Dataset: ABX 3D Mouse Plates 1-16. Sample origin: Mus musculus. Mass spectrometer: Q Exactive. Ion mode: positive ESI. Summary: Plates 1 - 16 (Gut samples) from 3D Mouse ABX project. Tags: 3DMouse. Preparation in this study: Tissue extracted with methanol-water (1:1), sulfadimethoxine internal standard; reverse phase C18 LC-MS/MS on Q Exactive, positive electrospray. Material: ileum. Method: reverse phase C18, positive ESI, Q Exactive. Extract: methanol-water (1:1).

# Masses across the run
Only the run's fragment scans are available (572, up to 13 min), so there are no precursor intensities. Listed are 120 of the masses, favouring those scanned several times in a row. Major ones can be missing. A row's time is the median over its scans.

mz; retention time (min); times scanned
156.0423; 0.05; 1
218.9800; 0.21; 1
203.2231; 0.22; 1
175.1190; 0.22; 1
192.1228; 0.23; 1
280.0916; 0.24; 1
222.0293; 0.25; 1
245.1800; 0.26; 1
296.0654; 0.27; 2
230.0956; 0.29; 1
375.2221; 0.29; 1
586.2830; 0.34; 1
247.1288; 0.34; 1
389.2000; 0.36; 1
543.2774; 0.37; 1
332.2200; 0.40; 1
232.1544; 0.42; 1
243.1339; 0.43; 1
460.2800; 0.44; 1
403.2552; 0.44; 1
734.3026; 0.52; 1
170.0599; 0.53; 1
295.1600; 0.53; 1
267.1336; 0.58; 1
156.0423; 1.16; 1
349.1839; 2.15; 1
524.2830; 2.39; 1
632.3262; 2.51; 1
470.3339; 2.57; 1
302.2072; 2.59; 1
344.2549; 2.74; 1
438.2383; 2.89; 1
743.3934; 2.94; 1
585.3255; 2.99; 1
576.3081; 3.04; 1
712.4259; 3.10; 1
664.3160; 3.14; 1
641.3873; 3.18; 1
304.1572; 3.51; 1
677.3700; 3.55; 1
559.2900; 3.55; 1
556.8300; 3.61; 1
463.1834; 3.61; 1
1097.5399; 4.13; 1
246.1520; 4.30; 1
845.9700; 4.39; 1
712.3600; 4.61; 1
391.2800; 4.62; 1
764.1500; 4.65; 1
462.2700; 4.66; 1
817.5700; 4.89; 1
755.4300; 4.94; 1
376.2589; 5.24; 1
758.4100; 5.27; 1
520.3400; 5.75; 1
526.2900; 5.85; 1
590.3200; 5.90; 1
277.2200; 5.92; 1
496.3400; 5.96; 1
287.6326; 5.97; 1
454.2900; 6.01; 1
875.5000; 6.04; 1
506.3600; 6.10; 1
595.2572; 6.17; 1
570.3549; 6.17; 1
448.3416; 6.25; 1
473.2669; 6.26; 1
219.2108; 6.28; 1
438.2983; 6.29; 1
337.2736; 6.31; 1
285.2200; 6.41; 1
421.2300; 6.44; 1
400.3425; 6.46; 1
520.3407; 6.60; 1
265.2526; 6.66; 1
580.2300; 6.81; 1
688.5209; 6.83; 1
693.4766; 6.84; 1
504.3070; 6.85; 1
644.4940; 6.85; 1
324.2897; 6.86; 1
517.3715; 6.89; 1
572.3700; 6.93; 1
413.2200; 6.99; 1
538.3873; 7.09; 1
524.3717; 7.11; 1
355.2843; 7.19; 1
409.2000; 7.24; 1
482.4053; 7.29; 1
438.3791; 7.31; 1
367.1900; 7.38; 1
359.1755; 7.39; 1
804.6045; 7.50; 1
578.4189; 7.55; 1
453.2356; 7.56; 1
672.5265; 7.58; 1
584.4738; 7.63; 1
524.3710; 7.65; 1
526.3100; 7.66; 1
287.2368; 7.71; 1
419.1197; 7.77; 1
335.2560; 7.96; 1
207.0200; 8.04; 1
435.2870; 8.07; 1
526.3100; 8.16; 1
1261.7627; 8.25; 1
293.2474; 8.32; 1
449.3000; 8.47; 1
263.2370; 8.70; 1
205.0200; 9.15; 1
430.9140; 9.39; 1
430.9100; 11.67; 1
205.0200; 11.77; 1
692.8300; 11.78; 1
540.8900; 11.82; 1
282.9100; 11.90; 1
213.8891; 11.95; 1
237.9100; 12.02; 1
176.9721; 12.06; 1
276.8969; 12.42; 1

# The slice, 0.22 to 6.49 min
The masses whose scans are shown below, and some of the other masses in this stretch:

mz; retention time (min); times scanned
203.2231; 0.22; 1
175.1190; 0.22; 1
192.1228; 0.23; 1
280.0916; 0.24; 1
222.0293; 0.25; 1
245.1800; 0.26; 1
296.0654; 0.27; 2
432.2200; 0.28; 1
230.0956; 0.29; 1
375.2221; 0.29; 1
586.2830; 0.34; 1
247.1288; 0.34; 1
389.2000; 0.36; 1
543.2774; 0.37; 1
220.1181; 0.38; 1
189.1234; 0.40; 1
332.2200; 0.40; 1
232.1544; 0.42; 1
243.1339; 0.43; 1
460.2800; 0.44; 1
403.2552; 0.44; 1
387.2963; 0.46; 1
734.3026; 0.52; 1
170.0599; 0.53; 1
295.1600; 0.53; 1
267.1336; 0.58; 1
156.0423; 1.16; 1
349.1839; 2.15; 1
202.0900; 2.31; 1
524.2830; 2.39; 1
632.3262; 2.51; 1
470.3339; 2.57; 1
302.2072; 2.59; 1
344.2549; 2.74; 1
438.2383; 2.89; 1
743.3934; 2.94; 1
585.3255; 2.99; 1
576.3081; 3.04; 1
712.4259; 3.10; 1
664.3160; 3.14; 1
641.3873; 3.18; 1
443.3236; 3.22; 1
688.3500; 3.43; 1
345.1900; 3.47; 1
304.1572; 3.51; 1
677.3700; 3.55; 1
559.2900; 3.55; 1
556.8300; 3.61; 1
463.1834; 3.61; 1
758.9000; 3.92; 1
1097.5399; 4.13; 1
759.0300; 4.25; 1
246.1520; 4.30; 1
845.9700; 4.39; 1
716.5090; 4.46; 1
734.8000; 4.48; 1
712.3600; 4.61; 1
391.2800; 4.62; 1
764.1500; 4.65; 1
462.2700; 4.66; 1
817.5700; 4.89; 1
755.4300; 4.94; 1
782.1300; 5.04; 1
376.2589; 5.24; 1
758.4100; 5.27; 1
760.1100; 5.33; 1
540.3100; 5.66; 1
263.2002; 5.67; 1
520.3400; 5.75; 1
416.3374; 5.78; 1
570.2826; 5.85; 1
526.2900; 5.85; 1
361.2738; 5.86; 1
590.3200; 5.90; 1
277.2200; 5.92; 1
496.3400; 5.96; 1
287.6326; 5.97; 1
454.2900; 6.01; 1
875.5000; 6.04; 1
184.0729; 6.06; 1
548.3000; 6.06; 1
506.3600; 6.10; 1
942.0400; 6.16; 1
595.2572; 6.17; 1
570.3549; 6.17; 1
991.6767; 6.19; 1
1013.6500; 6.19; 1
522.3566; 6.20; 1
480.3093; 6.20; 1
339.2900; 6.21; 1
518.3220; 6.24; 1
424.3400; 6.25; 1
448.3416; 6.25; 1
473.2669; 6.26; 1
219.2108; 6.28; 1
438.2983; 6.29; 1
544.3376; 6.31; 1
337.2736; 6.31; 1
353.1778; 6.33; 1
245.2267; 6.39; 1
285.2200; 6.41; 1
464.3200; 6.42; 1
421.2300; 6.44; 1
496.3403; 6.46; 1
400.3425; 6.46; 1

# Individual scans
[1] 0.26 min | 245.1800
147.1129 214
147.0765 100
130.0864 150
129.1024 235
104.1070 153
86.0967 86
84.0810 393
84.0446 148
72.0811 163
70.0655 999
Low-mass fragments fit 86.0967 C5H12N+, 84.0810 C5H10N+, 72.0811 C4H10N+, 70.0655 C4H8N+. Possible markers: 84.0810 (lysine or pipecolate immonium), 70.0655 (proline immonium).

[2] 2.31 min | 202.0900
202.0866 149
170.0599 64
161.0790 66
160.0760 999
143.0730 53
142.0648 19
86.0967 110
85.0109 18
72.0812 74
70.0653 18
Low-mass fragments fit 86.0967 C5H12N+, 72.0812 C4H10N+.

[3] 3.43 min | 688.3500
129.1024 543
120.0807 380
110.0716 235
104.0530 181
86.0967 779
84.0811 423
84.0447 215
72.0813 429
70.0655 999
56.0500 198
Low-mass fragments fit 129.1024 C6H13N2O+, 120.0807 C8H10N+, 110.0716 C5H8N3+, 86.0967 C5H12N+, 84.0811 C5H10N+, 84.0447 C4H6NO+, 72.0813 C4H10N+, 70.0655 C4H8N+, 56.0500 C3H6N+. Possible markers: 120.0807 (phenylalanine immonium), 110.0716 (histidine immonium), 86.0967 (leucine or isoleucine immonium).

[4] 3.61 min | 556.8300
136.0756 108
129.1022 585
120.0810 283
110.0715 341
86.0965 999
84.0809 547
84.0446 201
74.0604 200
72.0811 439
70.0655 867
Low-mass fragments fit 129.1022 C6H13N2O+, 120.0810 C8H10N+, 110.0715 C5H8N3+, 86.0965 C5H12N+, 84.0809 C5H10N+, 84.0446 C4H6NO+, 74.0604 C3H8NO+, 72.0811 C4H10N+, 70.0655 C4H8N+. Possible markers: 120.0810 (phenylalanine immonium), 110.0715 (histidine immonium), 86.0965 (leucine or isoleucine immonium).

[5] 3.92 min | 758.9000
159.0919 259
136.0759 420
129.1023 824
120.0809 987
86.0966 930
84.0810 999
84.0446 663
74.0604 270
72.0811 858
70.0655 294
Low-mass fragments fit 159.0919 C10H11N2+, 136.0759 C8H10NO+, 129.1023 C6H13N2O+, 120.0809 C8H10N+, 86.0966 C5H12N+, 84.0810 C5H10N+, 84.0446 C4H6NO+, 74.0604 C3H8NO+, 72.0811 C4H10N+, 70.0655 C4H8N+. Possible markers: 159.0919 (tryptophan immonium), 136.0759 (tyrosine immonium), 120.0809 (phenylalanine immonium).

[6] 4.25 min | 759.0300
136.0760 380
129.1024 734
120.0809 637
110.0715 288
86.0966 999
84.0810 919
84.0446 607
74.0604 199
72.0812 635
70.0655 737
Low-mass fragments fit 136.0760 C8H10NO+, 129.1024 C6H13N2O+, 120.0809 C8H10N+, 110.0715 C5H8N3+, 86.0966 C5H12N+, 84.0810 C5H10N+, 84.0446 C4H6NO+, 74.0604 C3H8NO+, 72.0812 C4H10N+, 70.0655 C4H8N+. Possible markers: 136.0760 (tyrosine immonium), 120.0809 (phenylalanine immonium), 110.0715 (histidine immonium).

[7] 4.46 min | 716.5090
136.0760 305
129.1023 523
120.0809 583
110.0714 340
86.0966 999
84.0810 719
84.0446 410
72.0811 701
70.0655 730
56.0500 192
Low-mass fragments fit 136.0760 C8H10NO+, 129.1023 C6H13N2O+, 120.0809 C8H10N+, 110.0714 C5H8N3+, 86.0966 C5H12N+, 84.0810 C5H10N+, 84.0446 C4H6NO+, 72.0811 C4H10N+, 70.0655 C4H8N+, 56.0500 C3H6N+. Possible markers: 136.0760 (tyrosine immonium), 120.0809 (phenylalanine immonium), 110.0714 (histidine immonium).

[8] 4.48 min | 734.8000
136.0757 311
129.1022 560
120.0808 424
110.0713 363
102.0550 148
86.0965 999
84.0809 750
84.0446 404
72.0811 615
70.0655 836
Low-mass fragments fit 136.0757 C8H10NO+, 129.1022 C6H13N2O+, 120.0808 C8H10N+, 110.0713 C5H8N3+, 102.0550 C4H8NO2+, 86.0965 C5H12N+, 84.0809 C5H10N+, 84.0446 C4H6NO+, 72.0811 C4H10N+, 70.0655 C4H8N+. Possible markers: 136.0757 (tyrosine immonium), 120.0808 (phenylalanine immonium), 110.0713 (histidine immonium).

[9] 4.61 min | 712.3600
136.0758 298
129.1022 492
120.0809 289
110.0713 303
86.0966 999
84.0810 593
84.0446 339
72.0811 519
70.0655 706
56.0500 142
Ranked ion formulas (unconfirmed): C41H50N3O8+ 0.10. Low-mass fragments fit 136.0758 C8H10NO+, 129.1022 C6H13N2O+, 120.0809 C8H10N+, 110.0713 C5H8N3+, 86.0966 C5H12N+, 84.0810 C5H10N+, 84.0446 C4H6NO+, 72.0811 C4H10N+, 70.0655 C4H8N+, 56.0500 C3H6N+. Possible markers: 136.0758 (tyrosine immonium), 120.0809 (phenylalanine immonium), 110.0713 (histidine immonium).

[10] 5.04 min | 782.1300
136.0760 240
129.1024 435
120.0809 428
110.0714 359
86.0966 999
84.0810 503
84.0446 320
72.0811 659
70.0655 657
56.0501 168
Low-mass fragments fit 136.0760 C8H10NO+, 129.1024 C6H13N2O+, 120.0809 C8H10N+, 110.0714 C5H8N3+, 86.0966 C5H12N+, 84.0810 C5H10N+, 84.0446 C4H6NO+, 72.0811 C4H10N+, 70.0655 C4H8N+, 56.0501 C3H6N+. Possible markers: 136.0760 (tyrosine immonium), 120.0809 (phenylalanine immonium), 110.0714 (histidine immonium).

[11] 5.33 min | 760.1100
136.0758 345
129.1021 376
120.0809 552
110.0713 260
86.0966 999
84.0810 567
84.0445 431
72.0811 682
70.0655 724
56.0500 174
Low-mass fragments fit 136.0758 C8H10NO+, 120.0809 C8H10N+, 110.0713 C5H8N3+, 86.0966 C5H12N+, 84.0810 C5H10N+, 84.0445 C4H6NO+, 72.0811 C4H10N+, 70.0655 C4H8N+, 56.0500 C3H6N+. Possible markers: 136.0758 (tyrosine immonium), 120.0809 (phenylalanine immonium), 110.0713 (histidine immonium).

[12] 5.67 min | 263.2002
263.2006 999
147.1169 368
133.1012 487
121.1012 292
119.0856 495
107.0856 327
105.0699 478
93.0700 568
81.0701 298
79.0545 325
Composition C17H27O2+; not identified further. Confidence 1.00.
Assigned peaks: 79.0545 C6H7+ (loss of C11H20O2); 81.0701 C6H9+ (loss of C11H18O2); 93.0700 C7H9+ (loss of C10H18O2); 105.0699 C8H9+ (loss of C9H18O2); 107.0856 C8H11+ (loss of C9H16O2); 119.0856 C9H11+ (loss of C8H16O2); 121.1012 C9H13+ (loss of C8H14O2); 133.1012 C10H13+ (loss of C7H14O2); 147.1169 C11H15+ (loss of C6H12O2); 263.2006 C17H27O2+ precursor

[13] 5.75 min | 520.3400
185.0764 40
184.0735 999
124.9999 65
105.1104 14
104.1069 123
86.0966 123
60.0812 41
[M+H]+ of LPC 18:2, C26H50NO7P (rule-based lipid annotation).
Assigned peaks: 60.0812 C3H10N+; 86.0966 C5H12N+; 104.1069 C5H14NO+; 124.9999 C2H6O4P+; 184.0735 C5H15NO4P+

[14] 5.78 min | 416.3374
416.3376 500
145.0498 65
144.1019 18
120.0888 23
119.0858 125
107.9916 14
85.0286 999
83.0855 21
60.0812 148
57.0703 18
Level 3: CAR 16:0;O | C23H45NO5 | [M+H]+.
Assigned peaks: 60.0812 C3H10N+; 85.0286 C4H5O2+; 119.0858 C9H11+; 145.0498 C6H9O4+; 416.3376 C23H46NO5+ precursor

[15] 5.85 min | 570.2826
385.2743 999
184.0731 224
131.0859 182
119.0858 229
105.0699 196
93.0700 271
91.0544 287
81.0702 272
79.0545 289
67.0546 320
[M+H]+ of C28H44NO9P. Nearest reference: LPS 22:6; the fit is partial. Compound class: lysophosphatidylserine.
Assigned peaks: 91.0544 C7H7+; 93.0700 C7H9+; 105.0699 C8H9+; 119.0858 C9H11+; 131.0859 C10H11+; 385.2743 C25H37O3+ (loss of C3H8NO6P)

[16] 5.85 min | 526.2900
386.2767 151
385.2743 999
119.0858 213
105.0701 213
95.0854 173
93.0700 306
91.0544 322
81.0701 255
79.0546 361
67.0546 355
Composition C27H45NO7P+; not identified further. Confidence 1.00. Class: Glycerophospholipids.
Assigned peaks: 67.0546 C5H7+; 79.0546 C6H7+; 81.0701 C6H9+; 91.0544 C7H7+; 93.0700 C7H9+; 95.0854 C7H11+; 105.0701 C8H9+; 119.0858 C9H11+; 385.2743 C25H37O3+ (loss of C2H8NO4P)

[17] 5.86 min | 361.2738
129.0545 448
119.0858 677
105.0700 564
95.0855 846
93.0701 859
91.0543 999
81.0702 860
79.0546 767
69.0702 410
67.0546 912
Composition C23H37O3+; not identified further. Confidence 1.00.
Assigned peaks: 67.0546 C5H7+; 69.0702 C5H9+; 79.0546 C6H7+; 81.0702 C6H9+; 91.0543 C7H7+; 93.0701 C7H9+; 95.0855 C7H11+; 105.0700 C8H9+; 119.0858 C9H11+; 129.0545 C6H9O3+

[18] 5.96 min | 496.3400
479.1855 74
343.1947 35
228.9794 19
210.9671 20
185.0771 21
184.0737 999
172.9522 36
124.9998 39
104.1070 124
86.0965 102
Lipid: LPC 16:0 (C24H50NO7P, [M+H]+).
Assigned peaks: 86.0965 C5H12N+; 104.1070 C5H14NO+; 184.0737 C5H15NO4P+

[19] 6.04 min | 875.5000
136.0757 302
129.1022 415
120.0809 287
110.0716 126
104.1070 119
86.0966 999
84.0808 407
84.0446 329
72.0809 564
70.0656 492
Low-mass fragments fit 136.0757 C8H10NO+, 129.1022 C6H13N2O+, 120.0809 C8H10N+, 110.0716 C5H8N3+, 104.1070 C5H14NO+, 86.0966 C5H12N+, 84.0808 C5H10N+, 84.0446 C4H6NO+, 72.0809 C4H10N+, 70.0656 C4H8N+. Possible markers: 136.0757 (tyrosine immonium), 120.0809 (phenylalanine immonium), 86.0966 (leucine or isoleucine immonium).

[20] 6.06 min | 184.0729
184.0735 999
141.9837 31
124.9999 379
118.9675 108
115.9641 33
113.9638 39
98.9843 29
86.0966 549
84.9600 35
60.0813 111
Composition C5H15NO4P+; not identified further. Confidence 1.00. Class: Organonitrogen compounds.
Assigned peaks: 60.0813 C3H10N+ (loss of C2H5O4P); 86.0966 C5H12N+ (loss of H3PO4); 98.9843 H4O4P+ (loss of C5H11N); 124.9999 C2H6O4P+ (loss of C3H9N); 184.0735 C5H15NO4P+ precursor

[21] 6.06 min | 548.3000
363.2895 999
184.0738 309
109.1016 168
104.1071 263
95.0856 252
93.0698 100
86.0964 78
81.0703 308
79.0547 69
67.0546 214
Lipid LPS 20:3 (C26H46NO9P, [M+H]+); chains and positions are not fixed. Confidence 0.92.
Assigned peaks: 67.0546 C5H7+; 79.0547 C6H7+; 81.0703 C6H9+; 86.0964 C5H12N+; 93.0698 C7H9+; 95.0856 C7H11+; 104.1071 C5H14NO+; 109.1016 C8H13+; 184.0738 C5H15NO4P+; 363.2895 C23H39O3+ (loss of C3H8NO6P)

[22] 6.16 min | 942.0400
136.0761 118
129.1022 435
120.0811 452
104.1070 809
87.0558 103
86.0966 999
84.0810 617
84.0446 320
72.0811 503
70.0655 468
Low-mass fragments fit 136.0761 C8H10NO+, 129.1022 C6H13N2O+, 120.0811 C8H10N+, 104.1070 C5H14NO+, 87.0558 C3H7N2O+, 86.0966 C5H12N+, 84.0810 C5H10N+, 84.0446 C4H6NO+, 72.0811 C4H10N+, 70.0655 C4H8N+. Possible markers: 120.0811 (phenylalanine immonium), 104.1070 (choline), 86.0966 (leucine or isoleucine immonium).

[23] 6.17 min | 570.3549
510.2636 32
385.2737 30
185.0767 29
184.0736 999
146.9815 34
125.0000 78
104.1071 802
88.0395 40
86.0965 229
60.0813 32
Ion C30H53NO7P+, likely [M+H]+ of C30H52NO7P; structure open. Confidence 0.98. Class: Glycerophospholipids.
Assigned peaks: 86.0965 C5H12N+; 104.1071 C5H14NO+; 125.0000 C2H6O4P+; 184.0736 C5H15NO4P+

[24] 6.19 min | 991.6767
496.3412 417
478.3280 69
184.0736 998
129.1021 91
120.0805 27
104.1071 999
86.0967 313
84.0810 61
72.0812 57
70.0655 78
Composition C48H101N2O14P2+; not identified further. Confidence 0.98. Class: Glycerophospholipids.
Assigned peaks: 70.0655 C4H8N+; 72.0812 C4H10N+; 84.0810 C5H10N+; 86.0967 C5H12N+; 104.1071 C5H14NO+; 129.1021 C6H13N2O+; 184.0736 C5H15NO4P+; 478.3280 C24H49NO6P+

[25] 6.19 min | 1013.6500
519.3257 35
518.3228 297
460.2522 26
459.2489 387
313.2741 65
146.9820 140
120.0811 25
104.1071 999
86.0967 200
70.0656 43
Composition C48H100N2NaO14P2+; not identified further. Confidence 0.99. Class: Glycerophospholipids.
Assigned peaks: 70.0656 C4H8N+; 86.0967 C5H12N+; 104.1071 C5H14NO+; 146.9820 C2H5NaO4P+

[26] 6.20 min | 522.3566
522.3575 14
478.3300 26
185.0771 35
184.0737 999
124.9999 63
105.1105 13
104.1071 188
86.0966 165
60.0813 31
Lipid: LPC 18:1 (C26H52NO7P, [M+H]+).
Assigned peaks: 86.0966 C5H12N+; 104.1071 C5H14NO+; 124.9999 C2H6O4P+; 184.0737 C5H15NO4P+; 522.3575 C26H53NO7P+ precursor

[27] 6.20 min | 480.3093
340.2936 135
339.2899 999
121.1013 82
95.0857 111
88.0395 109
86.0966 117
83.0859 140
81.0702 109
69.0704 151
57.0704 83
Lipid: LPE 18:1 (C23H46NO7P, [M+H]+). Double-bond position and branching are not determined.
Assigned peaks: 57.0704 C4H9+; 69.0704 C5H9+; 81.0702 C6H9+; 83.0859 C6H11+; 88.0395 C3H6NO2+; 95.0857 C7H11+; 121.1013 C9H13+; 339.2899 C21H39O3+ (loss of C2H8NO4P)

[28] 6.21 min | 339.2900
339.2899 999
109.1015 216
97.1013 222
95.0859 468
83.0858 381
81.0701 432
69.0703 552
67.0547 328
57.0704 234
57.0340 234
Composition C21H39O3+; not identified further. Confidence 1.00. Class: Glycerolipids.
Assigned peaks: 57.0340 C3H5O+; 57.0704 C4H9+; 67.0547 C5H7+; 69.0703 C5H9+; 81.0701 C6H9+; 83.0858 C6H11+; 95.0859 C7H11+; 97.1013 C7H13+; 109.1015 C8H13+; 339.2899 C21H39O3+ precursor

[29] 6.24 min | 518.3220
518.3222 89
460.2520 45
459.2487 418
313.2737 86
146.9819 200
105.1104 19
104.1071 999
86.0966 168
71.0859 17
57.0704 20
C24H50NO7P, seen as [M+Na]+: LPC 16:0. (lysophosphatidylcholine).
Assigned peaks: 57.0704 C4H9+; 71.0859 C5H11+; 86.0966 C5H12N+; 104.1071 C5H14NO+; 146.9819 C2H5NaO4P+; 313.2737 C19H37O3+; 459.2487 C21H41NaO7P+ (loss of C3H9N); 518.3222 C24H50NNaO7P+ precursor

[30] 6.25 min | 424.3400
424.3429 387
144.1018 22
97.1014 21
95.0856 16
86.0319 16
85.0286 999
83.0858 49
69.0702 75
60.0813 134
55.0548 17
Composition C25H46NO4+; not identified further. Confidence 1.00. Class: Fatty Acyls.
Assigned peaks: 60.0813 C3H10N+; 69.0702 C5H9+; 83.0858 C6H11+; 85.0286 C4H5O2+; 424.3429 C25H46NO4+ precursor

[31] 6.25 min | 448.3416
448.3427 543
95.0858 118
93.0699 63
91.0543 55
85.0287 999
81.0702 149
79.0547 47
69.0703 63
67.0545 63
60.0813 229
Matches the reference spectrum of CAR 20:4: C27H45NO4, ion [M+H]+. Compound class: acylcarnitine.
Assigned peaks: 60.0813 C3H10N+; 67.0545 C5H7+; 69.0703 C5H9+; 79.0547 C6H7+; 81.0702 C6H9+; 85.0287 C4H5O2+; 91.0543 C7H7+; 93.0699 C7H9+; 95.0858 C7H11+; 448.3427 C27H46NO4+ precursor

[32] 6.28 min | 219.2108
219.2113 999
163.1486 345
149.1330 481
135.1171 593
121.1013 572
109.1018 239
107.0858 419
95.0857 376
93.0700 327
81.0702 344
Composition C16H27+; not identified further. Confidence 1.00.
Assigned peaks: 81.0702 C6H9+ (loss of C10H18); 93.0700 C7H9+ (loss of C9H18); 95.0857 C7H11+ (loss of C9H16); 107.0858 C8H11+ (loss of C8H16); 109.1018 C8H13+ (loss of C8H14); 121.1013 C9H13+ (loss of C7H14); 135.1171 C10H15+ (loss of C6H12); 149.1330 C11H17+ (loss of C5H10); 163.1486 C12H19+ (loss of C4H8); 219.2113 C16H27+ precursor

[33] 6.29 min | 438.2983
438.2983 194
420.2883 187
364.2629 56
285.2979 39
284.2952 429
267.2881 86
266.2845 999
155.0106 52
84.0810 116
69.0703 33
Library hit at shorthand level: LPE O-16:1 | C21H44NO6P | [M+H]+. Compound class: ether lysophosphatidylethanolamine.
Assigned peaks: 84.0810 C5H10N+; 155.0106 C3H8O5P+; 266.2845 C18H36N+ (loss of C3H9O6P); 284.2952 C18H38NO+ (loss of C3H7O5P); 364.2629 C18H39NO4P+ (loss of C3H6O2); 420.2883 C21H43NO5P+ (loss of H2O); 438.2983 C21H45NO6P+ precursor

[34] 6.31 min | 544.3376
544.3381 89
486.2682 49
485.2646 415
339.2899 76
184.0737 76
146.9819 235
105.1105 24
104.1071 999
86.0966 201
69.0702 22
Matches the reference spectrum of LPC 18:1: C26H52NO7P, ion [M+Na]+. (lysophosphatidylcholine).
Assigned peaks: 86.0966 C5H12N+; 104.1071 C5H14NO+; 146.9819 C2H5NaO4P+; 339.2899 C21H39O3+; 485.2646 C23H43NaO7P+ (loss of C3H9N); 544.3381 C26H52NNaO7P+ precursor

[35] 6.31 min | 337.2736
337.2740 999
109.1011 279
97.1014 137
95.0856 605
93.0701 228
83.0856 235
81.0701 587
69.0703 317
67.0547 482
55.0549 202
Composition C21H37O3+; not identified further. Confidence 1.00.
Assigned peaks: 55.0549 C4H7+; 67.0547 C5H7+; 69.0703 C5H9+; 81.0701 C6H9+; 83.0856 C6H11+; 93.0701 C7H9+; 95.0856 C7H11+; 97.1014 C7H13+; 109.1011 C8H13+; 337.2740 C21H37O3+ precursor

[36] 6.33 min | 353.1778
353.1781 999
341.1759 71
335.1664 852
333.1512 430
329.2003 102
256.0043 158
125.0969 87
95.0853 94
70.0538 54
Ion C20H22FN4O+; neutral C20H21FN4O, RDBE 12; structure open.
Assigned peaks: 95.0853 C7H11+; 125.0969 C8H13O+; 335.1664 C20H20FN4+ (loss of H2O); 353.1781 C20H22FN4O+ precursor

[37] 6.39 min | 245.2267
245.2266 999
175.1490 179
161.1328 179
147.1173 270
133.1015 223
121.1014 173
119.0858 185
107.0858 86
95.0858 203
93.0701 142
Composition C18H29+; not identified further. Confidence 1.00.
Assigned peaks: 93.0701 C7H9+ (loss of C11H20); 95.0858 C7H11+ (loss of C11H18); 107.0858 C8H11+ (loss of C10H18); 119.0858 C9H11+ (loss of C9H18); 121.1014 C9H13+ (loss of C9H16); 133.1015 C10H13+ (loss of C8H16); 147.1173 C11H15+ (loss of C7H14); 161.1328 C12H17+ (loss of C6H12); 175.1490 C13H19+ (loss of C5H10); 245.2266 C18H29+ precursor

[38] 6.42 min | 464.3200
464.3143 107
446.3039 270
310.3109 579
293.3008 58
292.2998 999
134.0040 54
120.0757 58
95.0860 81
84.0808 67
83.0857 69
Ion formula probably C27H46NO3S+. This spectrum alone may not be enough to confirm it. Confidence 0.58.
Assigned peaks: 83.0857 C6H11+; 84.0808 C5H10N+; 95.0860 C7H11+; 292.2998 C20H38N+ (loss of C7H8O3S); 310.3109 C20H40NO+ (loss of C7H6O2S)

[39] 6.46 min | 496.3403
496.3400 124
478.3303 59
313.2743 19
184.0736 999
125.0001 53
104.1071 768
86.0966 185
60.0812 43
Fragments are those of a lysophosphatidylcholine. Mass fits LPC 16:0, C24H50NO7P, as [M+H]+. Branching and the place of the chain on the backbone are not determined.
Assigned peaks: 60.0812 C3H10N+; 86.0966 C5H12N+; 104.1071 C5H14NO+; 125.0001 C2H6O4P+; 184.0736 C5H15NO4P+; 478.3303 C24H49NO6P+ (loss of H2O); 496.3400 C24H51NO7P+ precursor

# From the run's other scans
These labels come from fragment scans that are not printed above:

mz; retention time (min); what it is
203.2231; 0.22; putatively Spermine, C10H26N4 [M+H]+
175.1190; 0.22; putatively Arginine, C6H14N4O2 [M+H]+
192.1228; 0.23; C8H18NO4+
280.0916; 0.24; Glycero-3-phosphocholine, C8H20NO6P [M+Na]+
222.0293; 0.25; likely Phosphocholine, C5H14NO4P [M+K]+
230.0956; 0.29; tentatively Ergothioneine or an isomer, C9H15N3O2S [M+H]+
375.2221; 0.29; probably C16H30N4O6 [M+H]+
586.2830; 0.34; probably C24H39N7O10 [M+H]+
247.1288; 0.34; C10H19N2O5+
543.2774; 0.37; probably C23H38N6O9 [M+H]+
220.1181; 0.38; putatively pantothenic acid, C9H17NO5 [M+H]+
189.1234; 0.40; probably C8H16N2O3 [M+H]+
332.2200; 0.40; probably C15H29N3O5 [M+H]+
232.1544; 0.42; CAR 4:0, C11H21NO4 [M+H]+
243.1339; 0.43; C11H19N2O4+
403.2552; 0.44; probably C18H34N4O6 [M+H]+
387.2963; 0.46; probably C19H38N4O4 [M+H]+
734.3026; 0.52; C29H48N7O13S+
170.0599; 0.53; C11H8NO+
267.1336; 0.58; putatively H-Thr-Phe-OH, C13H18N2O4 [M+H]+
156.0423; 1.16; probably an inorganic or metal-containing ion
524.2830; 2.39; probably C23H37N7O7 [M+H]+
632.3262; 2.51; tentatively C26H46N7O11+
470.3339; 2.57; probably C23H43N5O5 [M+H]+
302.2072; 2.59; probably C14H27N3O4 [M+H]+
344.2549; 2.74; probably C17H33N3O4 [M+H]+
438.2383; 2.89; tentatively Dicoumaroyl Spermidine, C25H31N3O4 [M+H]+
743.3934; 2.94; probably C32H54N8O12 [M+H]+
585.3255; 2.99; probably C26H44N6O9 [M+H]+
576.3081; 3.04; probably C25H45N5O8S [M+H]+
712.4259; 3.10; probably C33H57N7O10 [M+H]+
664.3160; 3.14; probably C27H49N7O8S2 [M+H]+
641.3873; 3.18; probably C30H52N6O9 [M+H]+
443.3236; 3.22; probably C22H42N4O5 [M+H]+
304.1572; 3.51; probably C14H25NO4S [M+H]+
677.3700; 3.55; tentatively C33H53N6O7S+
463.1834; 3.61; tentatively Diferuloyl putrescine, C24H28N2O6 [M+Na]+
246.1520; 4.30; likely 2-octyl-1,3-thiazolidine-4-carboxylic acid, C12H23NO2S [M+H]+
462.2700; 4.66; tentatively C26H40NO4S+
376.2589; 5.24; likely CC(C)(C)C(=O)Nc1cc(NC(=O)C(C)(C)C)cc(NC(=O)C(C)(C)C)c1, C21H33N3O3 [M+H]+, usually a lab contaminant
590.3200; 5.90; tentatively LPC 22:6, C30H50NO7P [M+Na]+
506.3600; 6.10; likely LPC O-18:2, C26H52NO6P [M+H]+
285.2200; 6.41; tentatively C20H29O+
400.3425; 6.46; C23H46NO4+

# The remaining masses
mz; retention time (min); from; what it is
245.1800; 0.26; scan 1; no label
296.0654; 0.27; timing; probably [M+K]+ of the molecule that gives 280.0916 (Glycero-3-phosphocholine)
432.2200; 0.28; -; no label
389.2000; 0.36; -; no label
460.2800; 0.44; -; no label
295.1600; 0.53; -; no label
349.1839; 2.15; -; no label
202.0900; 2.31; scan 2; no label
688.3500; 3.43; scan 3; no label
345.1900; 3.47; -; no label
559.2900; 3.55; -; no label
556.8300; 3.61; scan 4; no label
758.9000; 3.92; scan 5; no label
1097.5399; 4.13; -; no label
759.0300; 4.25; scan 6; no label
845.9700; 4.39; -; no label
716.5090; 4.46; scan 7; no label
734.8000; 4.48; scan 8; no label
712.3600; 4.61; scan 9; no label
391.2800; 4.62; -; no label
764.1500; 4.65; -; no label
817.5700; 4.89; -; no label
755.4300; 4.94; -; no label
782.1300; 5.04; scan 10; no label
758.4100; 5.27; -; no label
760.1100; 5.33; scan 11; no label
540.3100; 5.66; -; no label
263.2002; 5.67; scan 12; C17H27O2+
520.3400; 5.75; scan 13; LPC 18:2, C26H50NO7P [M+H]+
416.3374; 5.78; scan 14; CAR 16:0;O, C23H45NO5 [M+H]+
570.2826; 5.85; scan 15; tentatively LPS 22:6 or an isomer, C28H44NO9P [M+H]+
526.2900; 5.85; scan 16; C27H45NO7P+
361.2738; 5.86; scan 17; C23H37O3+
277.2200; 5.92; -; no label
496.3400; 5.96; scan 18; LPC 16:0, C24H50NO7P [M+H]+
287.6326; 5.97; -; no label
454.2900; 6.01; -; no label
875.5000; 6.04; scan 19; no label
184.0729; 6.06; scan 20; C5H15NO4P+
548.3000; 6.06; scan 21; LPS 20:3, C26H46NO9P [M+H]+
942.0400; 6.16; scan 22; no label
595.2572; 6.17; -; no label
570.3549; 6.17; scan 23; probably C30H52NO7P [M+H]+
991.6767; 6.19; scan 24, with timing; probably [2M+H]+ of the molecule that gives 518.3220 (putatively LPC 16:0)
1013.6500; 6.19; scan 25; C48H100N2NaO14P2+
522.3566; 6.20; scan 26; LPC 18:1, C26H52NO7P [M+H]+
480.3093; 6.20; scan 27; LPE 18:1, C23H46NO7P [M+H]+
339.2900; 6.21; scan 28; C21H39O3+
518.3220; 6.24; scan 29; putatively LPC 16:0, C24H50NO7P [M+Na]+
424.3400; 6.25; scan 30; C25H46NO4+
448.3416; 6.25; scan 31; putatively CAR 20:4, C27H45NO4 [M+H]+
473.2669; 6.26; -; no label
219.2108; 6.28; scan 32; C16H27+
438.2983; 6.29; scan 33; putatively LPE O-16:1, C21H44NO6P [M+H]+
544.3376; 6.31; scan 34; putatively LPC 18:1, C26H52NO7P [M+Na]+
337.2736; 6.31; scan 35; C21H37O3+
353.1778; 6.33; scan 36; C20H22FN4O+
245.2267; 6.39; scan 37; C18H29+
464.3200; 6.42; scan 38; tentatively C27H46NO3S+
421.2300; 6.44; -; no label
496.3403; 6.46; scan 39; LPC 16:0, C24H50NO7P [M+H]+

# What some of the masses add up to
- At 0.24 min, 2 masses probably come from one molecule, Glycero-3-phosphocholine (C8H20NO6P): 280.0916 [M+Na]+ and 296.0654 [M+K]+.
- At 6.24 min, 2 masses probably come from one molecule, putatively LPC 16:0 (C24H50NO7P): 518.3220 [M+Na]+ and 991.6767 [2M+H]+.